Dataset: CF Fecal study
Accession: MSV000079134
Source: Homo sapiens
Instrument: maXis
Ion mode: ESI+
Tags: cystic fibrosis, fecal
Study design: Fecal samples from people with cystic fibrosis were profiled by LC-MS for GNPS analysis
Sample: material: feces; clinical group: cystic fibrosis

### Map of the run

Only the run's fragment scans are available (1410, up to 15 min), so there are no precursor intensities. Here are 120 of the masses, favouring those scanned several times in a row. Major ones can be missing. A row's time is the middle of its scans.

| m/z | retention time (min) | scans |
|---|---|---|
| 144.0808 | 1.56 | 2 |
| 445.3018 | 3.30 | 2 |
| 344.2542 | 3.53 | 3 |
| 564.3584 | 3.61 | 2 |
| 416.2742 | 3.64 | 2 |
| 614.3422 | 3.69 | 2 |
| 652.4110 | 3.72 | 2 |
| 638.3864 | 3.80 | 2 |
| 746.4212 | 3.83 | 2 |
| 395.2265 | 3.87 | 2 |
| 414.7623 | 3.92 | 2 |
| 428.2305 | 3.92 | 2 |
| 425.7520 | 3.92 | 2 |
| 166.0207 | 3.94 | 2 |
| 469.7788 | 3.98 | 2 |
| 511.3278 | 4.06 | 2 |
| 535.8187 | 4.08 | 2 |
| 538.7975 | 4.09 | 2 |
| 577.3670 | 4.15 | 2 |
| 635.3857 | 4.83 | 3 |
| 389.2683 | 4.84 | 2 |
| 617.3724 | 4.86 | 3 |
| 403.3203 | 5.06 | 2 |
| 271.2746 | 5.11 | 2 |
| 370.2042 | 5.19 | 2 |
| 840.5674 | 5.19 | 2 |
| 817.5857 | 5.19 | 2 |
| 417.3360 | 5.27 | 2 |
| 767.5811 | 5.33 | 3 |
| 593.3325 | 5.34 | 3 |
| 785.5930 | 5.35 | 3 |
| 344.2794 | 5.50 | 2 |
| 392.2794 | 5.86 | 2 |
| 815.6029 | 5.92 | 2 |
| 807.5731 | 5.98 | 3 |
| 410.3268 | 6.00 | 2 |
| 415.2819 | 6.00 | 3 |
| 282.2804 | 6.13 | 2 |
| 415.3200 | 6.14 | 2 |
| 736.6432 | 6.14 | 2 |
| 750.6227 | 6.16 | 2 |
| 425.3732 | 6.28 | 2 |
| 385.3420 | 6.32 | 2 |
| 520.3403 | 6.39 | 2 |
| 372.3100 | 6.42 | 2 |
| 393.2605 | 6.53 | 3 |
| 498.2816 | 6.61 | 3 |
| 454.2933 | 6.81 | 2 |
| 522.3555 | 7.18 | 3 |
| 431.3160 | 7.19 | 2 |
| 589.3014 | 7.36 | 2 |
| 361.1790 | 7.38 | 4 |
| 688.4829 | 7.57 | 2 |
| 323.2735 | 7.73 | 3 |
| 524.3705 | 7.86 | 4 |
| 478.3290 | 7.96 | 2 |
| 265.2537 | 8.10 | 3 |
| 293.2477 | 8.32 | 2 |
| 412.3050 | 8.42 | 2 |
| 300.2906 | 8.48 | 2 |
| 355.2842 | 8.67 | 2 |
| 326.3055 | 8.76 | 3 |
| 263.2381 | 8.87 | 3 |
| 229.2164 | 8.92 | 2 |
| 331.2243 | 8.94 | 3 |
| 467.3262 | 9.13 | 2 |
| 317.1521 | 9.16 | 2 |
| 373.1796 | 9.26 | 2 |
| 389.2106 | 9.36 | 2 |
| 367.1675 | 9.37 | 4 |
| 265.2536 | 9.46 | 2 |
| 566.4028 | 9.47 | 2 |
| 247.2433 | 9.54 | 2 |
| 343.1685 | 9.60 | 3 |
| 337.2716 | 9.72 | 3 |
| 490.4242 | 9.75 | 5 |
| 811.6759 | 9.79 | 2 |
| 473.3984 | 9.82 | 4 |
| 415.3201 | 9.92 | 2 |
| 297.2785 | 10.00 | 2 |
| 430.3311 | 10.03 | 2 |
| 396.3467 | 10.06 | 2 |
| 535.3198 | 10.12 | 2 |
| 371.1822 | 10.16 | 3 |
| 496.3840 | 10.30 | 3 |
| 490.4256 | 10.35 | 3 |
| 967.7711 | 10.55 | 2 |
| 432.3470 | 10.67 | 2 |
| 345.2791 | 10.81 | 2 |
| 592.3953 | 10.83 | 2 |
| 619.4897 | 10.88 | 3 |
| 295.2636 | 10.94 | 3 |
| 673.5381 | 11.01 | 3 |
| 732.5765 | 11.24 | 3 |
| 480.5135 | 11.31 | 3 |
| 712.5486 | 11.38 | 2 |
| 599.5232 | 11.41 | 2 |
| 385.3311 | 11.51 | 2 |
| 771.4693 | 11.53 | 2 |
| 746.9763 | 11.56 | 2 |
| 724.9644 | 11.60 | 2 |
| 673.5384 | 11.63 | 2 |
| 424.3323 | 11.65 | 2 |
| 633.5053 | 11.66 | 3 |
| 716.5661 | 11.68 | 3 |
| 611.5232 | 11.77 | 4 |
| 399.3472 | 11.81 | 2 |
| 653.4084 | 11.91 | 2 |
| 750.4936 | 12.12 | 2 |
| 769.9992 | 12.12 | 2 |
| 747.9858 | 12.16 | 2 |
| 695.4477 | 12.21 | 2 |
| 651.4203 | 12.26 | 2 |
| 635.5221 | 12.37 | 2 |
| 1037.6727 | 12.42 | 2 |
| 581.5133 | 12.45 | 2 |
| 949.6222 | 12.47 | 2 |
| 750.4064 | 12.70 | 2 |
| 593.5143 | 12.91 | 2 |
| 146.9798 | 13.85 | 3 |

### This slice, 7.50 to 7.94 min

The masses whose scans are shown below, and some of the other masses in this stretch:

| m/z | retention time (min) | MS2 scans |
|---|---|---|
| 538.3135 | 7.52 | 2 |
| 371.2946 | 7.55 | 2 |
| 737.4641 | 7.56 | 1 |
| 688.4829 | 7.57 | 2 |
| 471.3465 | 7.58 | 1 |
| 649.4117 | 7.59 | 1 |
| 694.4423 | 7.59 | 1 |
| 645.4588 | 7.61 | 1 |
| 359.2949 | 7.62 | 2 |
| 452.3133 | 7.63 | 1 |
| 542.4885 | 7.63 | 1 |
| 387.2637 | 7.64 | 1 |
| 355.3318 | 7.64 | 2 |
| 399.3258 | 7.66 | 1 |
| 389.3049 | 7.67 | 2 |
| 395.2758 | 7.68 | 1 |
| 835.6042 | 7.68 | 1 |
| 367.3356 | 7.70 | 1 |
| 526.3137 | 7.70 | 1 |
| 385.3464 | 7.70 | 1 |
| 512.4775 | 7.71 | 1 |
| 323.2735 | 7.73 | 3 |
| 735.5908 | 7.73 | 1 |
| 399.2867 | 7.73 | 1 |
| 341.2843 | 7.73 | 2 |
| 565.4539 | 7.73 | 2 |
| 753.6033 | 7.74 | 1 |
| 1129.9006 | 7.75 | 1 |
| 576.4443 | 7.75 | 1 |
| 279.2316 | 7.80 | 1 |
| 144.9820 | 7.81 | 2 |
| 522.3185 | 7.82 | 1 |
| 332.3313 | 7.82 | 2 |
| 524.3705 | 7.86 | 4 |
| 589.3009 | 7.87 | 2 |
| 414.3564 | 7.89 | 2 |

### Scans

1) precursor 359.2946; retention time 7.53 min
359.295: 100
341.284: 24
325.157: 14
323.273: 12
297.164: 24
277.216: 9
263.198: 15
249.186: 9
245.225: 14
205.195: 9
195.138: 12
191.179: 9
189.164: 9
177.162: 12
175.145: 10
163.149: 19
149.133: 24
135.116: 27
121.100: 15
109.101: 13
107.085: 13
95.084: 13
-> Composition C24H39O2+; not identified further.
Assigned peaks: 359.295 = C24H39O2+ (precursor) | 341.284 = C24H37O+ loss of H2O | 323.273 = C24H35+ loss of 2 H2O | 277.216 = C18H29O2+ loss of C6H10 | 249.186 = C16H25O2+ loss of C8H14 | 205.195 = C15H25+ loss of C9H14O2 | 195.138 = C12H19O2+ loss of C12H20 | 191.179 = C14H23+ loss of C10H16O2 | 189.164 = C14H21+ loss of C10H18O2 | 163.149 = C12H19+ loss of C12H20O2 | 149.133 = C11H17+ | 135.116 = C10H15+ | 121.100 = C9H13+ | 109.101 = C8H13+ | 107.085 = C8H11+

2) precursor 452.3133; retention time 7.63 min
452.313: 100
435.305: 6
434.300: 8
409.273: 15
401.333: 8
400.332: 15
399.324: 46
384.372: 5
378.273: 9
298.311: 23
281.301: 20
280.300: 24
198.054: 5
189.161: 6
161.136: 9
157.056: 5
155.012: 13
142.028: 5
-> Tentative composition C22H47NO6P+.

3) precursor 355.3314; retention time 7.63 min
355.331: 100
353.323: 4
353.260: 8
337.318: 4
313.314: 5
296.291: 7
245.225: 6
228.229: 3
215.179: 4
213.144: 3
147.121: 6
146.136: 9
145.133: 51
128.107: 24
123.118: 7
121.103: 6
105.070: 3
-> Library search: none. Tentative formulas, best first: C21H43N2O2+ 0.60. If right, neutral C21H42N2O2, [M+H]+. Under C21H43N2O2+: fragments: 145.133 C7H17N2O+, 128.107 C7H14NO+, 105.070 C8H9+.

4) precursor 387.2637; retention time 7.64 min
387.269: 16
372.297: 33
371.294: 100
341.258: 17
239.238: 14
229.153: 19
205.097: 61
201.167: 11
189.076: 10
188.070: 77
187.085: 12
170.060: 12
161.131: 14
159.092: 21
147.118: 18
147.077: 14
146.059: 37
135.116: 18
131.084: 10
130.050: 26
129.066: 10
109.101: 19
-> Composition C23H35N2O3+; not identified further.
Assigned peaks: 341.258 = C22H33N2O+ loss of CH2O2 | 239.238 = C16H31O+ loss of C7H4N2O2 | 229.153 = C11H21N2O3+ loss of C12H14 | 205.097 = C11H13N2O2+ loss of C12H22O | 188.070 = C11H10NO2+ loss of C12H25NO | 170.060 = C11H8NO+ | 159.092 = C10H11N2+ | 147.077 = C5H11N2O3+ | 146.059 = C9H8NO+ | 135.116 = C10H15+ | 130.050 = C5H8NO3+ | 129.066 = C5H9N2O2+ | 109.101 = C8H13+

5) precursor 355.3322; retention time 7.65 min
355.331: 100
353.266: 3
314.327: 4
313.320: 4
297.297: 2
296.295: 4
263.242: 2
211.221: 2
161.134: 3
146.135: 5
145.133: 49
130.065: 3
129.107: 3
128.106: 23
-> Composition C21H43N2O2+; not identified further.
Assigned peaks: 355.331 = C21H43N2O2+ (precursor) | 313.320 = C19H41N2O+ loss of C2H2O | 296.295 = C19H38NO+ loss of C2H5NO | 145.133 = C7H17N2O+ | 128.106 = C7H14NO+

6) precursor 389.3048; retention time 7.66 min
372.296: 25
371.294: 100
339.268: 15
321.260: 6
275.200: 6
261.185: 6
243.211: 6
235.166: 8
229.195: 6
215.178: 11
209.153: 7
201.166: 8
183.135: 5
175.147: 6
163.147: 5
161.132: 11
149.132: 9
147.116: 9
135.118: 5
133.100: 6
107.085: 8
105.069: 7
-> Composition C25H41O3+; not identified further. Class: Steroids and steroid derivatives.
Assigned peaks: 371.294 = C25H39O2+ loss of H2O | 339.268 = C24H35O+ | 275.200 = C18H27O2+ loss of C7H14O | 261.185 = C17H25O2+ loss of C8H16O | 243.211 = C18H27+ loss of C7H14O3 | 229.195 = C17H25+ loss of C8H16O3 | 215.178 = C16H23+ loss of C9H18O3 | 209.153 = C13H21O2+ loss of C12H20O | 175.147 = C13H19+ | 163.147 = C12H19+ | 161.132 = C12H17+ | 149.132 = C11H17+ | 107.085 = C8H11+

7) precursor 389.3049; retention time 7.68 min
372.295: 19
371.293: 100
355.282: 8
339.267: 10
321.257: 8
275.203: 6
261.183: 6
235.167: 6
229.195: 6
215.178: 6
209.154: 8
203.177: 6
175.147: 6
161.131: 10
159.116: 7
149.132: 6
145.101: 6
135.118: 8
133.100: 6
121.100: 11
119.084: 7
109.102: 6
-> Composition C25H41O3+; not identified further. Class: Steroids and steroid derivatives.
Assigned peaks: 371.293 = C25H39O2+ loss of H2O | 339.267 = C24H35O+ | 321.257 = C24H33+ | 261.183 = C17H25O2+ loss of C8H16O | 229.195 = C17H25+ loss of C8H16O3 | 215.178 = C16H23+ loss of C9H18O3 | 209.154 = C13H21O2+ loss of C12H20O | 175.147 = C13H19+ | 161.131 = C12H17+ | 159.116 = C12H15+ | 149.132 = C11H17+ | 145.101 = C11H13+ | 133.100 = C10H13+ | 121.100 = C9H13+ | 109.102 = C8H13+

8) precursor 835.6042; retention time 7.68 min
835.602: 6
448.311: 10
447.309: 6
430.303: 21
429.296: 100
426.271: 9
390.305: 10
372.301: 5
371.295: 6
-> Tentative composition C50H84NaO8+.
Assigned peaks: 835.602 = C50H84NaO8+ (precursor) | 430.303 = C25H43NaO4+• | 429.296 = C25H42NaO4+ | 371.295 = C25H39O2+

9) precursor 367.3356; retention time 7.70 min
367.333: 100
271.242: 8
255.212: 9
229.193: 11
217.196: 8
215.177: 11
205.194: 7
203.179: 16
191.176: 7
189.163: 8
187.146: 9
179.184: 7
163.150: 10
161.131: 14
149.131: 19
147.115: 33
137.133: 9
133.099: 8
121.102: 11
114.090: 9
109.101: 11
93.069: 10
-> Composition C27H43+; not identified further.

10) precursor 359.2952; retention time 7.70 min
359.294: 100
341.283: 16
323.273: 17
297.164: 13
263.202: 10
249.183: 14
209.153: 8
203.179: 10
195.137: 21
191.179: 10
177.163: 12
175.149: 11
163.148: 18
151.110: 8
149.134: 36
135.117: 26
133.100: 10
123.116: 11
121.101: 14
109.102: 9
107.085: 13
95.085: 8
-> Composition C24H39O2+; not identified further. May be an in-source fragment.
Assigned peaks: 359.294 = C24H39O2+ (precursor) | 341.283 = C24H37O+ loss of H2O | 323.273 = C24H35+ loss of 2 H2O | 209.153 = C13H21O2+ loss of C11H18 | 203.179 = C15H23+ loss of C9H16O2 | 195.137 = C12H19O2+ loss of C12H20 | 191.179 = C14H23+ loss of C10H16O2 | 177.163 = C13H21+ loss of C11H18O2 | 175.149 = C13H19+ loss of C11H20O2 | 163.148 = C12H19+ loss of C12H20O2 | 135.117 = C10H15+ | 133.100 = C10H13+ | 123.116 = C9H15+ | 121.101 = C9H13+ | 109.102 = C8H13+ | 107.085 = C8H11+ | 95.085 = C7H11+

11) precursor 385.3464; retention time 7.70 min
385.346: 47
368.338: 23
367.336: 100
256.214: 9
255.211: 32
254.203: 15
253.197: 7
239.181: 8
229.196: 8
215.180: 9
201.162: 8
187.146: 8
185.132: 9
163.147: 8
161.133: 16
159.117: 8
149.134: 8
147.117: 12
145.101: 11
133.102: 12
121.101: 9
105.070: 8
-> Composition C27H45O+; not identified further.
Assigned peaks: 385.346 = C27H45O+ (precursor) | 367.336 = C27H43+ loss of H2O | 255.211 = C19H27+ loss of C8H18O | 254.203 = C19H26+• | 229.196 = C17H25+ loss of C10H20O | 215.180 = C16H23+ loss of C11H22O | 185.132 = C14H17+ | 163.147 = C12H19+ | 161.133 = C12H17+ | 159.117 = C12H15+ | 147.117 = C11H15+ | 145.101 = C11H13+ | 133.102 = C10H13+ | 121.101 = C9H13+ | 105.070 = C8H9+

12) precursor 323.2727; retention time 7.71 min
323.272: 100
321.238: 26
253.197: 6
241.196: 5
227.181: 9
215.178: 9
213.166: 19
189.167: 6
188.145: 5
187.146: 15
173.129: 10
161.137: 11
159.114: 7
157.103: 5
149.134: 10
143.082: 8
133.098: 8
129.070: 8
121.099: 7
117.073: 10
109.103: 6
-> Composition C24H35+; not identified further. Another ion of the same compound would help confirm this.

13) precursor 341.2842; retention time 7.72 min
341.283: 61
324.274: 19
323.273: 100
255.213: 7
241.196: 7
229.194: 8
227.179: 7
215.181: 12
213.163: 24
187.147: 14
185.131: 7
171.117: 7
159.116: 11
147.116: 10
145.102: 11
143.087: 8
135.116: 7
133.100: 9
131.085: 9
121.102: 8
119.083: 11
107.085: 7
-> Ion C24H37O+, likely [M+H-2H2O]+ of C24H40O3; structure open.
Assigned peaks: 341.283 = C24H37O+ (precursor) | 323.273 = C24H35+ loss of H2O | 241.196 = C18H25+ loss of C6H12O | 229.194 = C17H25+ loss of C7H12O | 227.179 = C17H23+ loss of C7H14O | 213.163 = C16H21+ loss of C8H16O | 187.147 = C14H19+ loss of C10H18O | 171.117 = C13H15+ loss of C11H22O | 159.116 = C12H15+ loss of C12H22O | 147.116 = C11H15+ loss of C13H22O | 145.102 = C11H13+ loss of C13H24O | 135.116 = C10H15+ | 133.100 = C10H13+ | 131.085 = C10H11+ | 121.102 = C9H13+ | 107.085 = C8H11+
Possible structures (probability): CC(CCC=O)C1CCC2C3C(O)CC4CCCCC4(C)C3CC(O)C12C as [M+H-2H2O]+ (0.20) | CC(CCCO)C1CCC2C3CCC4CC(O)CCC4(C)C3CC(=O)C12C as [M+H-2H2O]+ (0.15) | C=CCC(C)C1CCC2C3C(O)CC4CC(O)CCC4(C)C3CC(O)C12C as [M+H-2H2O]+ (in silico) (0.12) | 24-Hydroxychola-4-ene-3-one, CC(CCCO)C1CCC2C3CCC4=CC(=O)CCC4(C)C3CCC12C as [M+H-H2O]+ (0.03) | not listed (0.50)

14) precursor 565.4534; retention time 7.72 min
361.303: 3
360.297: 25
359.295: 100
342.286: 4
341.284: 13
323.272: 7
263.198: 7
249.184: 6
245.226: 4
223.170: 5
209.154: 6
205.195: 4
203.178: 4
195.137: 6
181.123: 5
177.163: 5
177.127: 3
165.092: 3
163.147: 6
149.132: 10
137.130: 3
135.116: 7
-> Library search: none. No confident formula. Fragments with one fitting formula: 163.147 C12H19+, 149.132 C11H17+, 135.116 C10H15+.

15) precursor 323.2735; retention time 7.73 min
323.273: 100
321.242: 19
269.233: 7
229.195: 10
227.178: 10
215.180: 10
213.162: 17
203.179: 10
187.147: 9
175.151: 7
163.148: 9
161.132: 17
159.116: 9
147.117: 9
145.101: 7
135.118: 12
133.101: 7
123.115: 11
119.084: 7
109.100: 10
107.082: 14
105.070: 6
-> Tentative composition C24H35+.
Assigned peaks: 323.273 = C24H35+ (precursor) | 229.195 = C17H25+ loss of C7H10 | 215.180 = C16H23+ loss of C8H12 | 203.179 = C15H23+ loss of C9H12 | 187.147 = C14H19+ loss of C10H16 | 163.148 = C12H19+ loss of C12H16 | 161.132 = C12H17+ loss of C12H18 | 159.116 = C12H15+ loss of C12H20 | 147.117 = C11H15+ loss of C13H20 | 145.101 = C11H13+ loss of C13H22 | 133.101 = C10H13+ loss of C14H22 | 109.100 = C8H13+ | 105.070 = C8H9+

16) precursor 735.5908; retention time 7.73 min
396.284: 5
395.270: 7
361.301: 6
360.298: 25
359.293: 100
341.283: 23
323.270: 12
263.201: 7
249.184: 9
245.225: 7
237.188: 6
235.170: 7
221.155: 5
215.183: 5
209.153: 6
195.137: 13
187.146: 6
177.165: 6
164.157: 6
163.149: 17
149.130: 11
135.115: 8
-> [M+H]+ of C48H78O5; a weak lead is CC(CCC(=O)OC1CCC2(C)C(CCC3C2CCC2(C)C(C(C)CCC(=O)O)CCC32)C1)C1CCC2C3CCC4CC(O)CCC4(C)C3CCC12C or something close to it.
Assigned peaks: 359.293 = C24H39O2+ | 341.283 = C24H37O+ | 263.201 = C17H27O2+ | 249.184 = C16H25O2+ | 245.225 = C18H29+ | 235.170 = C15H23O2+ | 209.153 = C13H21O2+ | 195.137 = C12H19O2+ | 163.149 = C12H19+
Possible structures for C48H78O5 [M+H]+ (probability): CC(CCC(=O)OC1CCC2(C)C(CCC3C2CCC2(C)C(C(C)CCC(=O)O)CCC32)C1)C1CCC2C3CCC4CC(O)CCC4(C)C3CCC12C (0.25) | CC(CCC(=O)OC(=O)CCC(C)C1CCC2C3CCC4CC(O)CCC4(C)C3CCC12C)C1CCC2C3CCC4CC(O)CCC4(C)C3CCC12C (0.04) | not listed (0.71)

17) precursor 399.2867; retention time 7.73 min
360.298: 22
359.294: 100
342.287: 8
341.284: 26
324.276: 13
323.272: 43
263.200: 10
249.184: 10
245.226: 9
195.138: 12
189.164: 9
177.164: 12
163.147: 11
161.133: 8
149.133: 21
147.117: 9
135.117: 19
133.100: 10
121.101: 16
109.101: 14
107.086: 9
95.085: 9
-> Elutes with scan 13, and the two masses fit one molecule, C24H40O3, as [M+H-2H2O]+ there and [M+Na]+ here. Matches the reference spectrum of Lithocholic acid. Formula C24H40O3, ion [M+Na]+, structure CC(CCC(=O)O)C1CCC2C3CCC4CC(O)CCC4(C)C3CCC12C. No standard was run, so an isomer is possible.
Assigned peaks: 359.294 = C24H39O2+ loss of HNaO | 341.284 = C24H37O+ | 263.200 = C17H27O2+ loss of C7H13NaO | 249.184 = C16H25O2+ loss of C8H15NaO | 245.226 = C18H29+ loss of C6H11NaO3 | 195.138 = C12H19O2+ | 189.164 = C14H21+ | 177.164 = C13H21+ | 163.147 = C12H19+ | 161.133 = C12H17+ | 149.133 = C11H17+ | 147.117 = C11H15+ | 135.117 = C10H15+ | 133.100 = C10H13+ | 121.101 = C9H13+ | 109.101 = C8H13+ | 107.086 = C8H11+ | 95.085 = C7H11+

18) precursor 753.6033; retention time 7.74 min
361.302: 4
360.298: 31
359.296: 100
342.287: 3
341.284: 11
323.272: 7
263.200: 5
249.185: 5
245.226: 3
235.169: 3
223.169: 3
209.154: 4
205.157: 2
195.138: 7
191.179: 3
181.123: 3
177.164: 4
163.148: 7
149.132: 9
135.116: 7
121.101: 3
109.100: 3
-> Elutes with scan 17, and the two masses fit one molecule, C24H40O3, as [M+Na]+ there and [2M+H]+ here. So this ion is probably C48H81O6+.
Assigned peaks: 359.296 = C24H39O2+ | 341.284 = C24H37O+ | 323.272 = C24H35+ | 263.200 = C17H27O2+ | 249.185 = C16H25O2+ | 195.138 = C12H19O2+ | 177.164 = C13H21+ | 163.148 = C12H19+ | 149.132 = C11H17+ | 135.116 = C10H15+

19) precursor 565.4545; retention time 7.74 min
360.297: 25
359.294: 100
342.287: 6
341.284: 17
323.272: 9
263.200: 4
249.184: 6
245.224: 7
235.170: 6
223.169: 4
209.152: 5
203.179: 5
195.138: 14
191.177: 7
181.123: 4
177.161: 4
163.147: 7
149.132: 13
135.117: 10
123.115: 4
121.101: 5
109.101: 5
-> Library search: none. No confident formula. Fragments with one fitting formula: 149.132 C11H17+, 135.117 C10H15+, 121.101 C9H13+, 109.101 C8H13+.

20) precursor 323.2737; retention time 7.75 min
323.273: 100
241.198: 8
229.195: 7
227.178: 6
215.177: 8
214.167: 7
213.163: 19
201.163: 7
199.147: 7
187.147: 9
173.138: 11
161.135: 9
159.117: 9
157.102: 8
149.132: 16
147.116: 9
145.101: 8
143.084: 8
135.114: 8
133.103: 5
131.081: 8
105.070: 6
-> Tentative composition C24H35+.
Assigned peaks: 323.273 = C24H35+ (precursor) | 229.195 = C17H25+ loss of C7H10 | 227.178 = C17H23+ loss of C7H12 | 213.163 = C16H21+ loss of C8H14 | 201.163 = C15H21+ loss of C9H14 | 199.147 = C15H19+ loss of C9H16 | 187.147 = C14H19+ loss of C10H16 | 159.117 = C12H15+ loss of C12H20 | 157.102 = C12H13+ loss of C12H22 | 149.132 = C11H17+ loss of C13H18 | 145.101 = C11H13+ loss of C13H22 | 105.070 = C8H9+
Possible structures for C24H34 [M+H]+ (probability): C=C1C=C2CCC3C(=CCC4(C)C(C(=C)CC)CCC34)C2(C)CC1 (0.14) | C=C1C=C2C(=C)CC3C(CCC4(C)C(C(=C)C)CCC34)C2(C)CC1 (0.07) | C=CCC1CCC2C3CC(=C)C4=CC(=C)CCC4(C)C3CCC12C (0.07) | not listed (0.72)

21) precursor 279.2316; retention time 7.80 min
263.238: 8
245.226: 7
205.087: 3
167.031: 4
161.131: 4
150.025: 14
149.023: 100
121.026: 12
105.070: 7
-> Tentative composition C18H31O2+. A better scan would help confirm this. Much of the strong signal is not assigned to this ion.

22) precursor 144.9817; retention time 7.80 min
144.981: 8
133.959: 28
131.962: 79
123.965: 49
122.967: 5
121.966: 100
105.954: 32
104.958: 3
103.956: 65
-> Reads as inorganic or metal-containing ion.

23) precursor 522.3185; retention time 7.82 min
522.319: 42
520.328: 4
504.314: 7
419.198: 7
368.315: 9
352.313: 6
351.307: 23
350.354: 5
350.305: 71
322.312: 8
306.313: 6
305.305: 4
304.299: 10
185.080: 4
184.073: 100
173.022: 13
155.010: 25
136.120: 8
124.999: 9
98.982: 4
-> Tentatively the lipid LPS O-19:2 (C25H48NO8P, [M+H]+).
Assigned peaks: 522.319 = C25H49NO8P+ (precursor) | 368.315 = C22H42NO3+ loss of C3H7O5P | 350.305 = C22H40NO2+ loss of C3H9O6P | 322.312 = C21H40NO+ | 304.299 = C21H38N+ | 185.080 = C9H13O4+ | 184.073 = C5H15NO4P+ | 173.022 = C3H10O6P+ | 155.010 = C3H8O5P+ | 124.999 = C2H6O4P+

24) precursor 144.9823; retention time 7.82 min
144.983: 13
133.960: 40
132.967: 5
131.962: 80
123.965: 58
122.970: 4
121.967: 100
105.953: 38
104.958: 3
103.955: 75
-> Reads as inorganic or metal-containing ion.

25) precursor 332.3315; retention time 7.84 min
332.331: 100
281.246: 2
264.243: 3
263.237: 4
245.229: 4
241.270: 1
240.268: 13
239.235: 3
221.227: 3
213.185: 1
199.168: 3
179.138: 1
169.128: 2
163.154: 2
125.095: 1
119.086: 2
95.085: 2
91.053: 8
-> [M]+ of C23H42N: Benzyl-dimethyl-tetradecylammonium, CCCCCCCCCCCCCC[N+](C)(C)Cc1ccccc1, or an isomer much like it.

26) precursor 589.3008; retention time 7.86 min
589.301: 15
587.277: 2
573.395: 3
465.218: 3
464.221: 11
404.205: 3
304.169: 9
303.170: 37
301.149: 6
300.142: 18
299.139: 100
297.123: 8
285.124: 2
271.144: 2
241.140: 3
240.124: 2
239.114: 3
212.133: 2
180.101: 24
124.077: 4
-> [M+H]+ of C33H40N4O6; a weak lead is C=CC1=C(C)C(Cc2[nH]c(Cc3[nH]c(C=C4NC(=O)C(C)=C4CC)c(C)c3CCC(=O)O)c(CCC(=O)O)c2C)NC1=O or something close to it.
Assigned peaks: 589.301 = C33H41N4O6+ (precursor) | 464.221 = C31H30NO3+ | 304.169 = C21H22NO+ | 303.170 = C17H23N2O3+ | 301.149 = C12H21N4O5+ | 299.139 = C17H19N2O3+ | 297.123 = C17H17N2O3+ | 180.101 = C10H14NO2+

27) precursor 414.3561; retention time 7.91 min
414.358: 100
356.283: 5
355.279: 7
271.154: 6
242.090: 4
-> Tentative composition C24H48NO4+. A better scan would help confirm this.

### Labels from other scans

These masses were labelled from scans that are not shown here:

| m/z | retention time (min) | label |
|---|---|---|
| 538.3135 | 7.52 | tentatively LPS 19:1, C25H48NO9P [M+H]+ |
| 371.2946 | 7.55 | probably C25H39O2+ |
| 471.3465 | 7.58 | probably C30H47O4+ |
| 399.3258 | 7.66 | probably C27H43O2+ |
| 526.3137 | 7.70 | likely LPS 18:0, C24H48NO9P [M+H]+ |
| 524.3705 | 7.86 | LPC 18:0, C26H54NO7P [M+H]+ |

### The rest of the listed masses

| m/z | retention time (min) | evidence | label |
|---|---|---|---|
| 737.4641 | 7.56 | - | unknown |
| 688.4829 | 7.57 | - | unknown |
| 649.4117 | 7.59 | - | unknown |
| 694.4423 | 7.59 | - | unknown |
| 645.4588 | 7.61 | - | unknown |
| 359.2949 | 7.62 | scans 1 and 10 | C24H39O2+ |
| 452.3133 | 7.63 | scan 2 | tentatively C22H47NO6P+ |
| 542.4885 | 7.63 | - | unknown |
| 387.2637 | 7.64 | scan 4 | C23H35N2O3+ |
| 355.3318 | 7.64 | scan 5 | C21H43N2O2+ |
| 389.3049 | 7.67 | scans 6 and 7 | C25H41O3+ |
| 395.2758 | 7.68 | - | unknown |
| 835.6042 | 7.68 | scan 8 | tentatively C50H84NaO8+ |
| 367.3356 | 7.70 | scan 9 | probably C27H43+ |
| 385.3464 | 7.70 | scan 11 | C27H45O+ |
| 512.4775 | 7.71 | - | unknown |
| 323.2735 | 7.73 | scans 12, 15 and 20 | probably C24H35+ |
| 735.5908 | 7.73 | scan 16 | tentatively CC(CCC(=O)OC1CCC2(C)C(CCC3C2CCC2(C)C(C(C)CCC(=O)O)CCC32)C1)C1CCC2C3CCC4CC(O)CCC4(C)C3CCC12C or an isomer, C48H78O5 [M+H]+ |
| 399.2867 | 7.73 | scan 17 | putatively Lithocholic acid, C24H40O3 [M+Na]+ |
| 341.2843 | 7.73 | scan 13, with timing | probably [M+H-2H2O]+ of the molecule that gives 399.2867 (putatively Lithocholic acid) |
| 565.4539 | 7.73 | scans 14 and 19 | unknown |
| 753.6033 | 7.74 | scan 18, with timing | probably [2M+H]+ of the molecule that gives 399.2867 (putatively Lithocholic acid) |
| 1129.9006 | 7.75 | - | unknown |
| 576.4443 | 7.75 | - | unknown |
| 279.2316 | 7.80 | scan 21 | tentatively C18H31O2+ (the spectrum may be mixed) |
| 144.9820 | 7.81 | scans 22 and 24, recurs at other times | probably an inorganic or metal-containing ion (perhaps background, or a peak's tail) |
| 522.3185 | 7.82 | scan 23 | tentatively LPS O-19:2, C25H48NO8P [M+H]+ |
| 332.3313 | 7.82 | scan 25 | likely Benzyl-dimethyl-tetradecylammonium or an isomer, C23H42N [M]+, usually a lab contaminant |
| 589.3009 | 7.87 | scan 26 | tentatively C=CC1=C(C)C(Cc2[nH]c(Cc3[nH]c(C=C4NC(=O)C(C)=C4CC)c(C)c3CCC(=O)O)c(CCC(=O)O)c2C)NC1=O or an isomer, C33H40N4O6 [M+H]+ |
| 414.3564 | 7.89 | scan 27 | tentatively C24H48NO4+ |

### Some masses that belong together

- At 7.73 min, 3 masses probably come from one molecule, putatively Lithocholic acid (C24H40O3): 399.2867 [M+Na]+, 341.2843 [M+H-2H2O]+ and 753.6033 [2M+H]+.